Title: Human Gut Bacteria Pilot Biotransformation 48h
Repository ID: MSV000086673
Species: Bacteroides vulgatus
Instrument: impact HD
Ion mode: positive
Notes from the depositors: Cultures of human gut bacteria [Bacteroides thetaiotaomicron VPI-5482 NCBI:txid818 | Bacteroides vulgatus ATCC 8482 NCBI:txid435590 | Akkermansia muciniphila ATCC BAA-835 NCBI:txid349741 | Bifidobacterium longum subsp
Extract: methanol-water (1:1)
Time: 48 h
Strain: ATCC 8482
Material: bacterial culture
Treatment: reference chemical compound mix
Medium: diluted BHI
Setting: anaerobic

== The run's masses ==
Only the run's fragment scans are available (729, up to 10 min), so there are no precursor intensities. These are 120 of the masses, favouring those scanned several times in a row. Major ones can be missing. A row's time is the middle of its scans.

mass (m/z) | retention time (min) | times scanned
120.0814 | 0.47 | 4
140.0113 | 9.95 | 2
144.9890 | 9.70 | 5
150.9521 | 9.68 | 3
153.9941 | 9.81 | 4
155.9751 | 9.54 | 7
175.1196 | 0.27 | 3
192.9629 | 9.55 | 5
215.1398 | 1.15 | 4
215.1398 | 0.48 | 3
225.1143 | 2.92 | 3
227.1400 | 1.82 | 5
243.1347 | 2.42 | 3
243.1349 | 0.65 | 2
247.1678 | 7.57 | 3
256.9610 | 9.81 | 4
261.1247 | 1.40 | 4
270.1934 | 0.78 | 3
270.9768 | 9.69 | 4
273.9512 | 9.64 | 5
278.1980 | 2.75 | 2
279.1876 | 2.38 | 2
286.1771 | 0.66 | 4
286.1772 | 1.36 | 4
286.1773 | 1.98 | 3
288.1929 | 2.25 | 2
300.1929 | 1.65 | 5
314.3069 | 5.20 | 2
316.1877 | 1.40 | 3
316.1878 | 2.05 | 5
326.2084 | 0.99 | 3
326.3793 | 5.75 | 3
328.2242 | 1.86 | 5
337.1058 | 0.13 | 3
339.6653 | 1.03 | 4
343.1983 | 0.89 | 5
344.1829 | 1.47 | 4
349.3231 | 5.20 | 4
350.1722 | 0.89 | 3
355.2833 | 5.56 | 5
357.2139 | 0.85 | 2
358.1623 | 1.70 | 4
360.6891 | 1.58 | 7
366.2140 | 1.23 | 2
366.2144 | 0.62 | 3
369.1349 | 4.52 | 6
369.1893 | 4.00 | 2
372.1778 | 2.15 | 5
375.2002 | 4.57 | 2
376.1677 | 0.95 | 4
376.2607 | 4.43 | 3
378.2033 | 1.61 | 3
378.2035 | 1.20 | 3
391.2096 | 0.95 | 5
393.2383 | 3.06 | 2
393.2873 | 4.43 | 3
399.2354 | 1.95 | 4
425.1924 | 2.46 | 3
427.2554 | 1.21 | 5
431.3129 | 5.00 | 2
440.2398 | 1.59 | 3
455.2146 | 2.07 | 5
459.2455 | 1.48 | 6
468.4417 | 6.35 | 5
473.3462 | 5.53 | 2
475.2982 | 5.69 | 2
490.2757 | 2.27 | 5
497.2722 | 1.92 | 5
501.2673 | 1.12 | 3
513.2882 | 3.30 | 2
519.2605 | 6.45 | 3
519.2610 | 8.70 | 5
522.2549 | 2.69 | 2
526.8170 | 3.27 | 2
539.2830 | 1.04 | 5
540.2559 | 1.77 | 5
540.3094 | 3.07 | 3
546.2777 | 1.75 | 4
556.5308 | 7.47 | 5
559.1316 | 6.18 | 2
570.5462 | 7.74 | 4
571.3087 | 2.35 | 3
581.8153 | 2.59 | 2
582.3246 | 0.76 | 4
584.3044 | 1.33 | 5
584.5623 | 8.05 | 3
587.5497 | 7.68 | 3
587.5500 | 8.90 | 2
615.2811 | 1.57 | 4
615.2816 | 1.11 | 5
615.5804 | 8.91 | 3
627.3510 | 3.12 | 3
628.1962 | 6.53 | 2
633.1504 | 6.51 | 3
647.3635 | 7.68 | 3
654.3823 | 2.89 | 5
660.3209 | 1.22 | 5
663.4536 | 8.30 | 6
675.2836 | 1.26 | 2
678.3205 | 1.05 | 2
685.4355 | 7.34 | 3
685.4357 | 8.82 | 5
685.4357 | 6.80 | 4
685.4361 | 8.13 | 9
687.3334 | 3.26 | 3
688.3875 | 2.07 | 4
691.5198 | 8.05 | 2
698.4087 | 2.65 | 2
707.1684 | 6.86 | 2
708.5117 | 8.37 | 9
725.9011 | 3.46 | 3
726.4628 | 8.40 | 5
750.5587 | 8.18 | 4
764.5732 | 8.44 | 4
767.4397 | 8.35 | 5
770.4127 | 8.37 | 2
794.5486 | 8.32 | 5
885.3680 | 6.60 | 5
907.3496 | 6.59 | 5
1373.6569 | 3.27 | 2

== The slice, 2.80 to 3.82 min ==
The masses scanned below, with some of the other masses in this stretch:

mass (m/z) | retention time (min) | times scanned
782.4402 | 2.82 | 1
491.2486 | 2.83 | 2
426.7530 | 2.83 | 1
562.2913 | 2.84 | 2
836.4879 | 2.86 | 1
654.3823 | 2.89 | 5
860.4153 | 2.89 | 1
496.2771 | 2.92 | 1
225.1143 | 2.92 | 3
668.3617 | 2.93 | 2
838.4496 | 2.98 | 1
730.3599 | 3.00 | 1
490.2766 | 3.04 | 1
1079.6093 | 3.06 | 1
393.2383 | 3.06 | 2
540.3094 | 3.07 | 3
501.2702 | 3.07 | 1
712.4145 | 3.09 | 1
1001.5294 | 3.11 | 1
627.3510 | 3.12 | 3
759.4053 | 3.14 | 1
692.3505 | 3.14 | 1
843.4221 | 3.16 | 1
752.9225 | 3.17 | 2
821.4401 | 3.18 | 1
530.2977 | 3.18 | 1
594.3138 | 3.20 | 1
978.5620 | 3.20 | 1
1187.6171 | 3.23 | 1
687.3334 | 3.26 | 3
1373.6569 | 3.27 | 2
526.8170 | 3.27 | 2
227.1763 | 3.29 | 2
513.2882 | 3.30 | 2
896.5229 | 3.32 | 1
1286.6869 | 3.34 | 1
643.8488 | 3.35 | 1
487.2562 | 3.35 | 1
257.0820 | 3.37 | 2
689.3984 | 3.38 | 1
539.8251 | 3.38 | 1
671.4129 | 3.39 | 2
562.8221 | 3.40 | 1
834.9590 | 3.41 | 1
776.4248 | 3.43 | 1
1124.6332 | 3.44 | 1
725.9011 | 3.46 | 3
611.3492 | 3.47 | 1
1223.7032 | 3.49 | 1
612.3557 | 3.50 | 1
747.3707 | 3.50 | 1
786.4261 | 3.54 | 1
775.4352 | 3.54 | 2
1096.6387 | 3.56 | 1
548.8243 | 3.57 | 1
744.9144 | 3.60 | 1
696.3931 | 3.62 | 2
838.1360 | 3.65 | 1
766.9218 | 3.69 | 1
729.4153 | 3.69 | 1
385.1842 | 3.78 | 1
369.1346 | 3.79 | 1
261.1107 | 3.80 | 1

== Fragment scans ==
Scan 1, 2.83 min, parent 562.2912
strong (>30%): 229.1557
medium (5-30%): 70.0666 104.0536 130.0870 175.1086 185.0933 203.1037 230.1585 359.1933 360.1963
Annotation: Ion C24H44N5O8S+, likely [M+H]+ of C24H43N5O8S; structure open.
Annotated peaks:
  104.0536 C4H10NS+
  130.0870 C6H12NO2+
  175.1086 C7H15N2O3+
  185.0933 C8H13N2O3+
  203.1037 C8H15N2O4+
  229.1557 C11H21N2O3+
  360.1963 C16H30N3O4S+

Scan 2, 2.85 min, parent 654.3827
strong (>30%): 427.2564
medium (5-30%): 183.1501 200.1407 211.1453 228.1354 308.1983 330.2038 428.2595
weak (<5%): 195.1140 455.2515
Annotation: [M+H]+ of C30H51N7O9; a weak lead is CCC(C)C(NC(=O)C(N)CC(N)=O)C(=O)N1CCCC1C(=O)N1CCCC1C(=O)NC(CC(C)C)C(=O)NC(C(=O)O)C(C)O or something close to it.
Possible structures for C30H51N7O9 [M+H]+ (probability):
  CCC(C)C(NC(=O)C(N)CC(N)=O)C(=O)N1CCCC1C(=O)N1CCCC1C(=O)NC(CC(C)C)C(=O)NC(C(=O)O)C(C)O: 0.37
  CC(C)CC(NC(=O)C1CCCN1C(=O)C1CCCN1C(=O)C(CC(C)C)NC(=O)C(N)CC(N)=O)C(=O)NC(C(=O)O)C(C)O: 0.06
  other: 0.57
Annotated peaks:
  183.1501 C10H19N2O+
  195.1140 C10H15N2O2+
  200.1407 C9H18N3O2+
  211.1453 C11H19N2O2+
  228.1354 C10H18N3O3+
  308.1983 C16H26N3O3+
  330.2038 C15H28N3O5+

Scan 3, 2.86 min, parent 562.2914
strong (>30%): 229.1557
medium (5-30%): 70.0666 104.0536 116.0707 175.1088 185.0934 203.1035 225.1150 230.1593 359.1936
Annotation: Ion C24H44N5O8S+, likely [M+H]+ of C24H43N5O8S; structure open.
Annotated peaks:
  104.0536 C4H10NS+
  116.0707 C5H10NO2+
  175.1088 C7H15N2O3+
  185.0934 C8H13N2O3+
  203.1035 C8H15N2O4+
  225.1150 C13H13N4+
  229.1557 C11H21N2O3+

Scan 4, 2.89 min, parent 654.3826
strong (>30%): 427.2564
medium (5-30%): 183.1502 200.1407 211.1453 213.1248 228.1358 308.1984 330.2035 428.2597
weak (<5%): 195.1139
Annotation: [M+H]+ of C30H51N7O9; a weak lead is CCC(C)C(NC(=O)C(N)CC(N)=O)C(=O)N1CCCC1C(=O)N1CCCC1C(=O)NC(CC(C)C)C(=O)NC(C(=O)O)C(C)O or something close to it. Likely class: Polypeptides.
Possible structures for C30H51N7O9 [M+H]+ (probability):
  CCC(C)C(NC(=O)C(N)CC(N)=O)C(=O)N1CCCC1C(=O)N1CCCC1C(=O)NC(CC(C)C)C(=O)NC(C(=O)O)C(C)O: 0.37
  CC(C)CC(NC(=O)C1CCCN1C(=O)C1CCCN1C(=O)C(CC(C)C)NC(=O)C(N)CC(N)=O)C(=O)NC(C(=O)O)C(C)O: 0.06
  other: 0.57
Annotated peaks:
  183.1502 C10H19N2O+
  195.1139 C10H15N2O2+
  200.1407 C9H18N3O2+
  211.1453 C11H19N2O2+
  213.1248 C10H17N2O3+
  228.1358 C10H18N3O3+
  308.1984 C16H26N3O3+
  330.2035 C15H28N3O5+

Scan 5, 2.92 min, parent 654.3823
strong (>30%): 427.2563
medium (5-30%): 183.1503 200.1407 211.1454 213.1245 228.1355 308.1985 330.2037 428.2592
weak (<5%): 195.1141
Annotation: [M+H]+ of C30H51N7O9; a weak lead is CCC(C)C(NC(=O)C(N)CC(N)=O)C(=O)N1CCCC1C(=O)N1CCCC1C(=O)NC(CC(C)C)C(=O)NC(C(=O)O)C(C)O or something close to it. Likely class: Polypeptides.
Possible structures for C30H51N7O9 [M+H]+ (probability):
  CCC(C)C(NC(=O)C(N)CC(N)=O)C(=O)N1CCCC1C(=O)N1CCCC1C(=O)NC(CC(C)C)C(=O)NC(C(=O)O)C(C)O: 0.37
  CC(C)CC(NC(=O)C1CCCN1C(=O)C1CCCN1C(=O)C(CC(C)C)NC(=O)C(N)CC(N)=O)C(=O)NC(C(=O)O)C(C)O: 0.06
  other: 0.57
Annotated peaks:
  183.1503 C10H19N2O+
  195.1141 C10H15N2O2+
  200.1407 C9H18N3O2+
  211.1454 C11H19N2O2+
  213.1245 C10H17N2O3+
  228.1355 C10H18N3O3+
  308.1985 C16H26N3O3+
  330.2037 C15H28N3O5+

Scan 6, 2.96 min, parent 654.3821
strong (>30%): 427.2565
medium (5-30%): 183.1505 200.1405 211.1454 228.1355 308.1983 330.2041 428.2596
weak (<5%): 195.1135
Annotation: [M+H]+ of C30H51N7O9; a weak lead is CCC(C)C(NC(=O)C(N)CC(N)=O)C(=O)N1CCCC1C(=O)N1CCCC1C(=O)NC(CC(C)C)C(=O)NC(C(=O)O)C(C)O or something close to it. Likely class: Polypeptides.
Possible structures for C30H51N7O9 [M+H]+ (probability):
  CCC(C)C(NC(=O)C(N)CC(N)=O)C(=O)N1CCCC1C(=O)N1CCCC1C(=O)NC(CC(C)C)C(=O)NC(C(=O)O)C(C)O: 0.37
  CC(C)CC(NC(=O)C1CCCN1C(=O)C1CCCN1C(=O)C(CC(C)C)NC(=O)C(N)CC(N)=O)C(=O)NC(C(=O)O)C(C)O: 0.06
  other: 0.57
Annotated peaks:
  183.1505 C10H19N2O+
  195.1135 C10H15N2O2+
  200.1405 C9H18N3O2+
  211.1454 C11H19N2O2+
  228.1355 C10H18N3O3+
  308.1983 C16H26N3O3+
  330.2041 C15H28N3O5+

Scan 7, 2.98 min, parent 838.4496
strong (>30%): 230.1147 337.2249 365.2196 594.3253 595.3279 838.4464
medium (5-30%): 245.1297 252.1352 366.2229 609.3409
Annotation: [M+H]+ of C41H59N9O10; a weak lead is CCC(C)C(NC(=O)C1CCCN1C(=O)CNC(=O)C1CCCN1C(=O)C(Cc1ccccc1)NC(=O)C1CCCN1)C(=O)N1CCCC1C(=O)NC(CC(N)=O)C(=O)O or something close to it. Likely class: Peptidomimetics.
Annotated peaks:
  230.1147 C9H16N3O4+
  245.1297 C14H17N2O2+
  252.1352 C12H18N3O3+
  838.4464 precursor

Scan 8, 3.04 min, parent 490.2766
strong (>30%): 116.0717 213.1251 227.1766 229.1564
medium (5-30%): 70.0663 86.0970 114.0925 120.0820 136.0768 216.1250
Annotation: Low-mass fragments fit 136.0768 C8H10NO+, 120.0820 C8H10N+, 116.0717 C5H10NO2+, 114.0925 C6H12NO+, 86.0970 C5H12N+, 70.0663 C4H8N+. Often a marker: 136.0768 (tyrosine immonium), 120.0820 (phenylalanine immonium), 86.0970 (leucine or isoleucine immonium); isomers are possible.

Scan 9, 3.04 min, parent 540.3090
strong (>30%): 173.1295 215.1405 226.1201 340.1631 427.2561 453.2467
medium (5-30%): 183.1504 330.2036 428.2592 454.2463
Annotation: Low-mass fragments fit 173.1295 C8H17N2O2+.

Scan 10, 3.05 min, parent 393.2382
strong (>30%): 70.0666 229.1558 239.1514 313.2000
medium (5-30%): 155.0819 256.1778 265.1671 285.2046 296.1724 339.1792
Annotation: No confident match or formula.

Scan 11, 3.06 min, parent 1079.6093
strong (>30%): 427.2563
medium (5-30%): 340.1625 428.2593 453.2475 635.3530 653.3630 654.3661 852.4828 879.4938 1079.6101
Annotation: Ion C49H83N12O15+, likely [M+H]+ of C49H82N12O15; structure open. Likely class: Polypeptides. This scan alone may not settle the call.
Possible structures for C49H82N12O15 [M+H]+ (probability):
  CCC(C)C(NC(=O)C(N)CC(N)=O)C(=O)N1CCCC1C(=O)N1CCCC1C(=O)NC(CC(C)C)C(=O)NC(C(=O)NC(CCC(N)=O)C(=O)NC(C(=O)N1CCCC1C(=O)NC(C(=O)O)C(C)C)C(C)O)C(C)O: 0.28
  other: 0.72

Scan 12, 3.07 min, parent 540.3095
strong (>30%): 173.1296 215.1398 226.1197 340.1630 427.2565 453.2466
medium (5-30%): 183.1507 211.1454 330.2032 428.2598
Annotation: Low-mass fragments fit 173.1296 C8H17N2O2+.

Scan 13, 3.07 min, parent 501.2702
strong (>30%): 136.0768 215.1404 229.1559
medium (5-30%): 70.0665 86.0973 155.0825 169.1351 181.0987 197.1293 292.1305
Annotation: Tentative composition C21H37N6O8+. This scan alone may not settle the call.
Annotated peaks:
  70.0665 C4H8N+
  86.0973 C5H12N+
  136.0768 C8H10NO+
  155.0825 C7H11N2O2+
  169.1351 C9H17N2O+
  181.0987 C9H13N2O2+
  197.1293 C10H17N2O2+
  215.1404 C10H19N2O3+
  229.1559 C11H21N2O3+
  292.1305 C14H18N3O4+

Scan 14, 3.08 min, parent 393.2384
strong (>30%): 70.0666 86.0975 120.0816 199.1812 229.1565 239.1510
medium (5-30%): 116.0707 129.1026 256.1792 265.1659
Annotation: Low-mass fragments fit 120.0816 C8H10N+, 116.0707 C5H10NO2+, 86.0975 C5H12N+. Often a marker: 120.0816 (phenylalanine immonium), 86.0975 (leucine or isoleucine immonium); isomers are possible.

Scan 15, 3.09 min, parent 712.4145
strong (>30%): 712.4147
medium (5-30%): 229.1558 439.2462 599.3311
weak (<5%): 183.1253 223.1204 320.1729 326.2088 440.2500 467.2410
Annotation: Tentative composition C35H54N9O7+.
Annotated peaks:
  183.1253 C8H15N4O+
  223.1204 C10H15N4O2+
  229.1558 C11H21N2O3+
  326.2088 C16H28N3O4+
  599.3311 C29H43N8O6+
  712.4147 precursor

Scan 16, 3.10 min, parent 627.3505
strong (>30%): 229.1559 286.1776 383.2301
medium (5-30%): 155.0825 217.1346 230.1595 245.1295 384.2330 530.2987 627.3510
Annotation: [M+H]+ of C32H46N6O7; probably Isoleucine, L-prolyl-phenylalanyl-prolylglycyl-prolyl-, CCC(C)C(NC(=O)C1CCCN1C(=O)CNC(=O)C1CCCN1C(=O)C(Cc1ccccc1)NC(=O)C1CCCN1)C(=O)O or a near isomer. Likely class: Polypeptides.
Annotated peaks:
  155.0825 C7H11N2O2+
  217.1346 C13H17N2O+
  229.1559 C11H21N2O3+
  245.1295 C14H17N2O2+
  286.1776 C13H24N3O4+
  383.2301 C18H31N4O5+
  530.2987 C27H40N5O6+ (C5H7NO lost)
  627.3510 precursor

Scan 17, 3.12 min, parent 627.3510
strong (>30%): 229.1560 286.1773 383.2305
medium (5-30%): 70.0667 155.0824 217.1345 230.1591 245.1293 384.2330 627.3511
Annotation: [M+H]+ of C32H46N6O7; probably Isoleucine, L-prolyl-phenylalanyl-prolylglycyl-prolyl-, CCC(C)C(NC(=O)C1CCCN1C(=O)CNC(=O)C1CCCN1C(=O)C(Cc1ccccc1)NC(=O)C1CCCN1)C(=O)O or a near isomer.
Annotated peaks:
  155.0824 C7H11N2O2+
  217.1345 C13H17N2O+
  229.1560 C11H21N2O3+
  245.1293 C14H17N2O2+
  286.1773 C13H24N3O4+
  383.2305 C18H31N4O5+
  627.3511 precursor

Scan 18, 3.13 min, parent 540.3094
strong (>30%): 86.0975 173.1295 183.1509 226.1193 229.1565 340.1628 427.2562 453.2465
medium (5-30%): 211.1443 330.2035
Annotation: Low-mass fragments fit 173.1295 C8H17N2O2+, 86.0975 C5H12N+. Often a marker: 86.0975 (leucine or isoleucine immonium); isomers are possible.

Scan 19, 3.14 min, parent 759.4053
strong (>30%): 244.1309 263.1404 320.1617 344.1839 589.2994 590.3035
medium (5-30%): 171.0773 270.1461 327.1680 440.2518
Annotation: Ion C36H55N8O10+, likely [M+H]+ of C36H54N8O10; structure open.
Annotated peaks:
  171.0773 C7H11N2O3+
  263.1404 C14H19N2O3+
  270.1461 C12H20N3O4+
  320.1617 C16H22N3O4+

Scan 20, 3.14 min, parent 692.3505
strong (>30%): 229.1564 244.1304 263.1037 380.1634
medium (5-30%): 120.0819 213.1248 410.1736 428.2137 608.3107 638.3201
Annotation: Precursor loses 3 H2O to 638.3201. Low-mass fragments fit 120.0819 C8H10N+. Often a marker: 120.0819 (phenylalanine immonium); isomers are possible.

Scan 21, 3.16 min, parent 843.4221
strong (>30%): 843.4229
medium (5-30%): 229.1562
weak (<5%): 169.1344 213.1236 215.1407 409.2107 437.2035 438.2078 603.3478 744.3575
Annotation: Ion C38H60N8NaO12+, likely [M+Na]+ of C38H60N8O12; structure open. This ion alone may not settle the call.
Annotated peaks:
  169.1344 C9H17N2O+
  213.1236 C8H15N5O2+•
  215.1407 C10H19N2O3+
  229.1562 C11H21N2O3+
  843.4229 precursor

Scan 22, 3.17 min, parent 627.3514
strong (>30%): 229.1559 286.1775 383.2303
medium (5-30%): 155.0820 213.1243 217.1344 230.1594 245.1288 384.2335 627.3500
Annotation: [M+H]+ of C32H46N6O7; a weak lead is Isoleucine, L-prolyl-phenylalanyl-prolylglycyl-prolyl-, CCC(C)C(NC(=O)C1CCCN1C(=O)CNC(=O)C1CCCN1C(=O)C(Cc1ccccc1)NC(=O)C1CCCN1)C(=O)O or something close to it. Likely class: Polypeptides.
Annotated peaks:
  155.0820 C7H11N2O2+
  213.1243 C10H17N2O3+
  217.1344 C13H17N2O+
  229.1559 C11H21N2O3+
  245.1288 C12H15N5O+•
  286.1775 C13H24N3O4+
  383.2303 C18H31N4O5+
  627.3500 precursor

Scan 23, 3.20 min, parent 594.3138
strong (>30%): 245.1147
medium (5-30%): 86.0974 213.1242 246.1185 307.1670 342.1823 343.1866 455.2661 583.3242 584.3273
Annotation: Low-mass fragments fit 86.0974 C5H12N+.

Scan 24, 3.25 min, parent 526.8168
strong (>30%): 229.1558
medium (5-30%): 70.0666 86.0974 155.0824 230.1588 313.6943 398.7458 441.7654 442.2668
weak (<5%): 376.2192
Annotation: Low-mass fragments fit 155.0824 C7H11N2O2+, 86.0974 C5H12N+.

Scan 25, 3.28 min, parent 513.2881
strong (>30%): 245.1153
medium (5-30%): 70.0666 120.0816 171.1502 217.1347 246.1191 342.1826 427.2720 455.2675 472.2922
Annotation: Low-mass fragments fit 171.1502 C9H19N2O+, 120.0816 C8H10N+.

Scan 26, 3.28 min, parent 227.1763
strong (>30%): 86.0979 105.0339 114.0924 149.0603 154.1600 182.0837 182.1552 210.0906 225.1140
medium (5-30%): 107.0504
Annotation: Ion C12H23N2O2+, likely [M+H]+ of C12H22N2O2; structure open. Likely class: Carboxylic acids and derivatives. This scan alone may not settle the call.
Possible structures for C12H22N2O2 [M+H]+ (probability):
  Cyclo(L-leucyl-leucyl), CC(C)CC1NC(=O)C(CC(C)C)NC1=O: 0.46
  Cyclo-(Leu-Ile), CCC(C)C1N=C(O)C(CC(C)C)N=C1O: 0.04
  other: 0.50
Annotated peaks:
  86.0979 C5H12N+
  105.0339 C7H5O+
  107.0504 C7H7O+
  114.0924 C6H12NO+
  154.1600 C10H20N+ (C2H3NO2 lost)
  182.1552 C11H20NO+ (CH3NO lost)

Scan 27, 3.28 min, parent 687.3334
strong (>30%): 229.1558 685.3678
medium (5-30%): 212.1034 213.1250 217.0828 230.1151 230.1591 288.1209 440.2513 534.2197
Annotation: No annotation.

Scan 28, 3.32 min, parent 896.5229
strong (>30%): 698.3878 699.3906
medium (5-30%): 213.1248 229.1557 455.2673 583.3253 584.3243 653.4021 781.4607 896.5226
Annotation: Tentative composition C45H70N9O10+.
Annotated peaks:
  213.1248 C10H17N2O3+
  229.1557 C11H21N2O3+
  698.3878 C30H52N9O10+
  896.5226 precursor

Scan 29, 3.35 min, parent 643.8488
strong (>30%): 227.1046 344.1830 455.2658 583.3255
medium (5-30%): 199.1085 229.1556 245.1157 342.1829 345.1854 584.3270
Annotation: Unassigned.

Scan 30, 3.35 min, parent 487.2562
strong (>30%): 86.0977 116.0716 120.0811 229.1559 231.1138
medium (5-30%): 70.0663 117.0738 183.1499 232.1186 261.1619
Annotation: Ion C25H35N4O6+, likely [M+H]+ of C25H34N4O6; structure open.
Possible structures for C25H34N4O6 [M+H]+ (probability):
  CC(C)CC(NC(=O)C(Cc1ccccc1)NC(=O)C1CCC(=O)N1)C(=O)N1CCCC1C(=O)O (in silico): 0.09
  CCC(C)C(NC(=O)C(Cc1ccccc1)NC(=O)C1CCC(=O)N1)C(=O)N1CCCC1C(=O)O (in silico): 0.05
  other: 0.86
Annotated peaks:
  70.0663 C4H8N+
  86.0977 C5H12N+
  116.0716 C5H10NO2+
  120.0811 C8H10N+
  183.1499 C10H19N2O+
  229.1559 C11H21N2O3+
  231.1138 C13H15N2O2+
  261.1619 C15H21N2O2+

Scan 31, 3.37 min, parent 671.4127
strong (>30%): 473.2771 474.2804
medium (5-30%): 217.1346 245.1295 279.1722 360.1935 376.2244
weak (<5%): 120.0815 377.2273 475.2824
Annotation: [M+H]+ of C35H54N6O7; a weak lead is CC(C)CC(NC(=O)C(Cc1ccccc1)NC(=O)C1CCCN1C(=O)C1CCCN1C(=O)C(NC(=O)C(N)C(C)C)C(C)C)C(=O)O or something close to it.
Annotated peaks:
  120.0815 C8H10N+
  217.1346 C13H17N2O+
  245.1295 C14H17N2O2+
  279.1722 C15H23N2O3+
  360.1935 C19H26N3O4+
  376.2244 C20H30N3O4+
  473.2771 C25H37N4O5+

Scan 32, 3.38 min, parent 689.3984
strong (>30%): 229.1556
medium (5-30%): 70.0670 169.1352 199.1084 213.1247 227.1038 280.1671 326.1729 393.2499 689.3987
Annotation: Low-mass fragments fit 169.1352 C9H17N2O+.

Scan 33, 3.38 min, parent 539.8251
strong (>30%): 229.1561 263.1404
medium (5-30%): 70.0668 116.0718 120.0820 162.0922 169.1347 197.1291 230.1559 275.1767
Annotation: Low-mass fragments fit 169.1347 C9H17N2O+, 120.0820 C8H10N+, 116.0718 C5H10NO2+.

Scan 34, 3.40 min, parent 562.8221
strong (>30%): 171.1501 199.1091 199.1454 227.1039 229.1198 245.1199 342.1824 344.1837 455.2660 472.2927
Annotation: Low-mass fragments fit 171.1501 C9H19N2O+.

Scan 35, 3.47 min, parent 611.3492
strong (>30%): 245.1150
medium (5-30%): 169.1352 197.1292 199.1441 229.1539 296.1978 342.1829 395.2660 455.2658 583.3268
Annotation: Low-mass fragments fit 169.1352 C9H17N2O+.

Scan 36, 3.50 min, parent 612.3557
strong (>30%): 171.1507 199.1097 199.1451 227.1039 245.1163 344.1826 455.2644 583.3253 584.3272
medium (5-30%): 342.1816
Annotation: Low-mass fragments fit 171.1507 C9H19N2O+.

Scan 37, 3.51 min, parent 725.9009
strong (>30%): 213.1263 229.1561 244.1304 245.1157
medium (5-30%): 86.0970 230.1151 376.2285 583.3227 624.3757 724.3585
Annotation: Low-mass fragments fit 86.0970 C5H12N+. Often a marker: 86.0970 (leucine or isoleucine immonium); isomers are possible.

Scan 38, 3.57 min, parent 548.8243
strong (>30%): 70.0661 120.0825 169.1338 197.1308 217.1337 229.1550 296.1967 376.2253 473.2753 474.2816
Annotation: Low-mass fragments fit 70.0661 C4H8N+. Often a marker: 70.0661 (proline immonium); isomers are possible.

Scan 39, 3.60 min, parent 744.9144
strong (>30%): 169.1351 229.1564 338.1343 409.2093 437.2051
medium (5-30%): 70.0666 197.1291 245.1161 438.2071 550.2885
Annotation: Low-mass fragments fit 169.1351 C9H17N2O+.

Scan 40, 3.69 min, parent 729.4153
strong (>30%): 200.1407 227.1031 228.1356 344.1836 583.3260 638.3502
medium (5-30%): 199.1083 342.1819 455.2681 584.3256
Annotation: No confident match or formula.

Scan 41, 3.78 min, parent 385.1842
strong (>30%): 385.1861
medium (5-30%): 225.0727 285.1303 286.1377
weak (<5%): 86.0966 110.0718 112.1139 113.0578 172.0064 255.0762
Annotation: Low-mass fragments fit 110.0718 C5H8N3+, 86.0966 C5H12N+.

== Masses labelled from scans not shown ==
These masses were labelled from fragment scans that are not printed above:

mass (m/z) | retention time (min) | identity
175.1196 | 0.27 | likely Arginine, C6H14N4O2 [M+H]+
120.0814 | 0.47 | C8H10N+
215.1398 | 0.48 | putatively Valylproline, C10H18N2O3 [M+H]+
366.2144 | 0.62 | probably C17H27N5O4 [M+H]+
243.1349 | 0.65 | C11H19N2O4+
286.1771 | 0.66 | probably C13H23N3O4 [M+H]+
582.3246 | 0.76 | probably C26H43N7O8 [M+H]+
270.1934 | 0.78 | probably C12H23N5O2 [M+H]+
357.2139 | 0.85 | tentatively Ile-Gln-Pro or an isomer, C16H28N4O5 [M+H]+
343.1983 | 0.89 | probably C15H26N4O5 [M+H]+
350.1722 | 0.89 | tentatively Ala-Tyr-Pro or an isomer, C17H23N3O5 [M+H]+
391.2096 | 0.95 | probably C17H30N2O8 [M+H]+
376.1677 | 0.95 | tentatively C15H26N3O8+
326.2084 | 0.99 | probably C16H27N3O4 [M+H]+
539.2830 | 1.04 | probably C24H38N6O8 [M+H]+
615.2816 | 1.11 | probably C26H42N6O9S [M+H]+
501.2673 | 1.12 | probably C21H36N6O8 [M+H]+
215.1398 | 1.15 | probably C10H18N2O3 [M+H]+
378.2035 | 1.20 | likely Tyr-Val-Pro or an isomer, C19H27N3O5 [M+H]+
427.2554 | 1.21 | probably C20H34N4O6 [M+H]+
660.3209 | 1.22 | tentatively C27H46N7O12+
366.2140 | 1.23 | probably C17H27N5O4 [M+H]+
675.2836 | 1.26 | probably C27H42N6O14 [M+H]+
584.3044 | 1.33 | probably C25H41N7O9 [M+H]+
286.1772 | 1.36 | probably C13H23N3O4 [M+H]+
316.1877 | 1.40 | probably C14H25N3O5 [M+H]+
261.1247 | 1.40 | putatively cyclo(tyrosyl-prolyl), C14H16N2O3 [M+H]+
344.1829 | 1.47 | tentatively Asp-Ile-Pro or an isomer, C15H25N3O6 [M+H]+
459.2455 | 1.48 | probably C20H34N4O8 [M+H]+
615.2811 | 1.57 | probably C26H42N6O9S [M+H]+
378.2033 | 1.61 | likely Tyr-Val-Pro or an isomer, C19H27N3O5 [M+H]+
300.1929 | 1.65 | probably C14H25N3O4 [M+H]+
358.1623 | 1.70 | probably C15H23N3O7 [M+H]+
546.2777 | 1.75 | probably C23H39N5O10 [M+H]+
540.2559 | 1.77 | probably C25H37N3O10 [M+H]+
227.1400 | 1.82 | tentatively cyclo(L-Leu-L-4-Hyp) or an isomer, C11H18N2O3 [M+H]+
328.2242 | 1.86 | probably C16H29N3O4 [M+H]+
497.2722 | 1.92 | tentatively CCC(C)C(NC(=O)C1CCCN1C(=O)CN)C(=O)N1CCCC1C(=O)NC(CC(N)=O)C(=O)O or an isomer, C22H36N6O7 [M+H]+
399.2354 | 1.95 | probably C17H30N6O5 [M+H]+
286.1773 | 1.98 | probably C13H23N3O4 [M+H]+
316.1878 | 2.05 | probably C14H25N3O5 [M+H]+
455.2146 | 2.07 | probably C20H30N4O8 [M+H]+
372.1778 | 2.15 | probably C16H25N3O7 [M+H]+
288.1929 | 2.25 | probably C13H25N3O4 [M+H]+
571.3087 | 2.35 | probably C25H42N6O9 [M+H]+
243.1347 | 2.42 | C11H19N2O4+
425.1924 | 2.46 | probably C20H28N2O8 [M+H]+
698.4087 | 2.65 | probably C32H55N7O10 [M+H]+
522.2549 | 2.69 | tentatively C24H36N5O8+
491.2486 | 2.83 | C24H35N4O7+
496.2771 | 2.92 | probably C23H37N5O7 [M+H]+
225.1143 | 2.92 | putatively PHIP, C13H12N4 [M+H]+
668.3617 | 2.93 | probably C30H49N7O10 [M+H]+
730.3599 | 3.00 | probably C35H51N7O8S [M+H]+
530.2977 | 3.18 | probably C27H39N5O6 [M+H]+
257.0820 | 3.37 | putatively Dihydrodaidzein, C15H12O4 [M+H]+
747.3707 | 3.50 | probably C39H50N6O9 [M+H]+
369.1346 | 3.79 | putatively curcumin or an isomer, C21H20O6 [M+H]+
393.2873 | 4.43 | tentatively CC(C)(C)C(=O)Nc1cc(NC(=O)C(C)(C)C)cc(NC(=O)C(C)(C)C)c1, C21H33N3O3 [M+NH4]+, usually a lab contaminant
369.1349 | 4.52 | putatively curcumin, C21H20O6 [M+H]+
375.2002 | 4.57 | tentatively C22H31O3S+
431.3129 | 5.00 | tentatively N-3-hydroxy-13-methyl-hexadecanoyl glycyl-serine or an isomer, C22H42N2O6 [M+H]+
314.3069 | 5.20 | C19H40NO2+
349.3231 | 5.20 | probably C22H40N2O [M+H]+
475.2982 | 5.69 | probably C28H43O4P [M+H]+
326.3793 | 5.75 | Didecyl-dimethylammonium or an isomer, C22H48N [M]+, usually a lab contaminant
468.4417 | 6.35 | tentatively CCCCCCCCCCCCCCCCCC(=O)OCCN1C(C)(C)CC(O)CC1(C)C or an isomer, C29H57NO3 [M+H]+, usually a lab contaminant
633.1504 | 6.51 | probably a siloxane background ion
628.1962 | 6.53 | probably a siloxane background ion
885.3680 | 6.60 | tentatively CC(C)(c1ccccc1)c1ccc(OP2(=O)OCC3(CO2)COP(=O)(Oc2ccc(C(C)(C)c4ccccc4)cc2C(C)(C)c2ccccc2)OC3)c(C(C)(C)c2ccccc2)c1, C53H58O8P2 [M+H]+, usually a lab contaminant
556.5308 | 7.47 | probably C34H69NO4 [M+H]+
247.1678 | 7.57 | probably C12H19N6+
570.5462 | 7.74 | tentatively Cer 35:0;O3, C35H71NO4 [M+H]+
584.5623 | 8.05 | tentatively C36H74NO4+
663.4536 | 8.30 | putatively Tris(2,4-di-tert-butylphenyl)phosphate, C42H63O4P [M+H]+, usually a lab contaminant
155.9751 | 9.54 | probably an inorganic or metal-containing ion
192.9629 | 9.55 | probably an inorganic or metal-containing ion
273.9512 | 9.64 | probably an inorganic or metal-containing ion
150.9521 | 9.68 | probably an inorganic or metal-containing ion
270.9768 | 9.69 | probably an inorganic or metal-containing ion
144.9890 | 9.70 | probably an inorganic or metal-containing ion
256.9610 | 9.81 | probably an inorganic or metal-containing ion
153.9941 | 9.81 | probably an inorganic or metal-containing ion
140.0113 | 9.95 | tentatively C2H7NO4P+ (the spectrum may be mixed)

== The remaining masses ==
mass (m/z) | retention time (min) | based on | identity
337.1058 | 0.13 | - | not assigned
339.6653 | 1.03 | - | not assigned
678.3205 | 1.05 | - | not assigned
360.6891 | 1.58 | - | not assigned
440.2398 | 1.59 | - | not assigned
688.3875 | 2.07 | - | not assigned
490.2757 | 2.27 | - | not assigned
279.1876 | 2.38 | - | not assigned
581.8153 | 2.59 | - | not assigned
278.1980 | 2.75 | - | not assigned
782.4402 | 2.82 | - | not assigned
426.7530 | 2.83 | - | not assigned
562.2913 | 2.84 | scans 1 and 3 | probably C24H43N5O8S [M+H]+
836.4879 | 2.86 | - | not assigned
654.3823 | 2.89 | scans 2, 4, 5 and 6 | tentatively CCC(C)C(NC(=O)C(N)CC(N)=O)C(=O)N1CCCC1C(=O)N1CCCC1C(=O)NC(CC(C)C)C(=O)NC(C(=O)O)C(C)O or an isomer, C30H51N7O9 [M+H]+
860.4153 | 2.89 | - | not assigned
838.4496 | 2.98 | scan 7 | tentatively CCC(C)C(NC(=O)C1CCCN1C(=O)CNC(=O)C1CCCN1C(=O)C(Cc1ccccc1)NC(=O)C1CCCN1)C(=O)N1CCCC1C(=O)NC(CC(N)=O)C(=O)O or an isomer, C41H59N9O10 [M+H]+
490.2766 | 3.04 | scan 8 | not assigned
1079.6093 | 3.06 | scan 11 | probably C49H82N12O15 [M+H]+
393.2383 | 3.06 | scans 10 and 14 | not assigned
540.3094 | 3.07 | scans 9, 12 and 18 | not assigned
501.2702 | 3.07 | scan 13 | tentatively C21H37N6O8+
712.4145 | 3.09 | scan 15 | tentatively C35H54N9O7+
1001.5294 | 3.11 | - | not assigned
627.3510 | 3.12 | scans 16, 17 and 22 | likely Isoleucine, L-prolyl-phenylalanyl-prolylglycyl-prolyl- or an isomer, C32H46N6O7 [M+H]+
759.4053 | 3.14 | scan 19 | probably C36H54N8O10 [M+H]+
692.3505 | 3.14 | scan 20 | not assigned
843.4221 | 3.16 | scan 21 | probably C38H60N8O12 [M+Na]+
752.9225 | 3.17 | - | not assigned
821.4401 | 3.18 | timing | probably [M+H]+ of the molecule that gives 843.4221 (C38H60N8O12)
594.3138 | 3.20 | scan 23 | not assigned
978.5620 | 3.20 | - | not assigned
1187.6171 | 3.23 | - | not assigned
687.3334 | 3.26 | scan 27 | not assigned
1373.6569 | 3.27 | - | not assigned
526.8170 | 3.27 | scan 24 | not assigned
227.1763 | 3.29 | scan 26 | probably C12H22N2O2 [M+H]+
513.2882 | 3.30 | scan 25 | not assigned
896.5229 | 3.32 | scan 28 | tentatively C45H70N9O10+
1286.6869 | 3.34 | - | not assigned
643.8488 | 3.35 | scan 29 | not assigned
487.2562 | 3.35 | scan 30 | probably C25H34N4O6 [M+H]+
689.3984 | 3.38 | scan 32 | not assigned
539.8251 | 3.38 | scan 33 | not assigned
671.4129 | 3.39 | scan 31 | tentatively CC(C)CC(NC(=O)C(Cc1ccccc1)NC(=O)C1CCCN1C(=O)C1CCCN1C(=O)C(NC(=O)C(N)C(C)C)C(C)C)C(=O)O or an isomer, C35H54N6O7 [M+H]+
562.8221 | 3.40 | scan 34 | not assigned
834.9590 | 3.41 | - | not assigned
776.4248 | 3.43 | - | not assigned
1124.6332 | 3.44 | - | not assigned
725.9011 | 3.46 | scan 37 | not assigned
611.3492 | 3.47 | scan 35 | not assigned
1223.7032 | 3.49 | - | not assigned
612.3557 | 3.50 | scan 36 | not assigned
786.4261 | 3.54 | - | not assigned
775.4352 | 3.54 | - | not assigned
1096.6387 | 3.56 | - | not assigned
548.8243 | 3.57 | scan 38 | not assigned
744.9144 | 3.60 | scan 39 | not assigned
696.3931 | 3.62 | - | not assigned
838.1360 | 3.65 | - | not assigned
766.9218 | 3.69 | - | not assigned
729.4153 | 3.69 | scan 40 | not assigned
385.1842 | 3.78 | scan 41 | not assigned
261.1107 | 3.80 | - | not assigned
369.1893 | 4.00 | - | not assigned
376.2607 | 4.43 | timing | probably [M+H]+ of the molecule that gives 393.2873 (C21H33N3O3), usually a lab contaminant
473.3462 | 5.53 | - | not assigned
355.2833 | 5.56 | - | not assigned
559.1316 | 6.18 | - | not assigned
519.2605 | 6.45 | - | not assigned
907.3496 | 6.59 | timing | probably [M+Na]+ of the molecule that gives 885.3680 (C53H58O8P2), usually a lab contaminant
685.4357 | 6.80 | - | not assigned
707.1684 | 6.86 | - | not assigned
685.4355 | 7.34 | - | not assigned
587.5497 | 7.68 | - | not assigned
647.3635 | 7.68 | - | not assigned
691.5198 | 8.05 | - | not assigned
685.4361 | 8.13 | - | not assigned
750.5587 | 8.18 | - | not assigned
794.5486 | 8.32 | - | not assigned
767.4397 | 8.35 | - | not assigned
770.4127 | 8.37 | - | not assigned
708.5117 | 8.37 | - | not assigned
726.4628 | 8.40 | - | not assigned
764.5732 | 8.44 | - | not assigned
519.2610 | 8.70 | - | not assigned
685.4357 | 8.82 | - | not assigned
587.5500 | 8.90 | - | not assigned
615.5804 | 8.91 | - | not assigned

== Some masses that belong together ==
- At 3.16 min, 2 masses probably come from one molecule, C38H60N8O12: 843.4221 [M+Na]+ and 821.4401 [M+H]+.
- At 4.43 min, 2 masses probably come from one molecule, tentatively CC(C)(C)C(=O)Nc1cc(NC(=O)C(C)(C)C)cc(NC(=O)C(C)(C)C)c1 (C21H33N3O3), usually a lab contaminant: 393.2873 [M+NH4]+ and 376.2607 [M+H]+.
- At 6.60 min, 2 masses probably come from one molecule, tentatively CC(C)(c1ccccc1)c1ccc(OP2(=O)OCC3(CO2)COP(=O)(Oc2ccc(C(C)(C)c4ccccc4)cc2C(C)(C)c2ccccc2)OC3)c(C(C)(C)c2ccccc2)c1 (C53H58O8P2), usually a lab contaminant: 885.3680 [M+H]+ and 907.3496 [M+Na]+.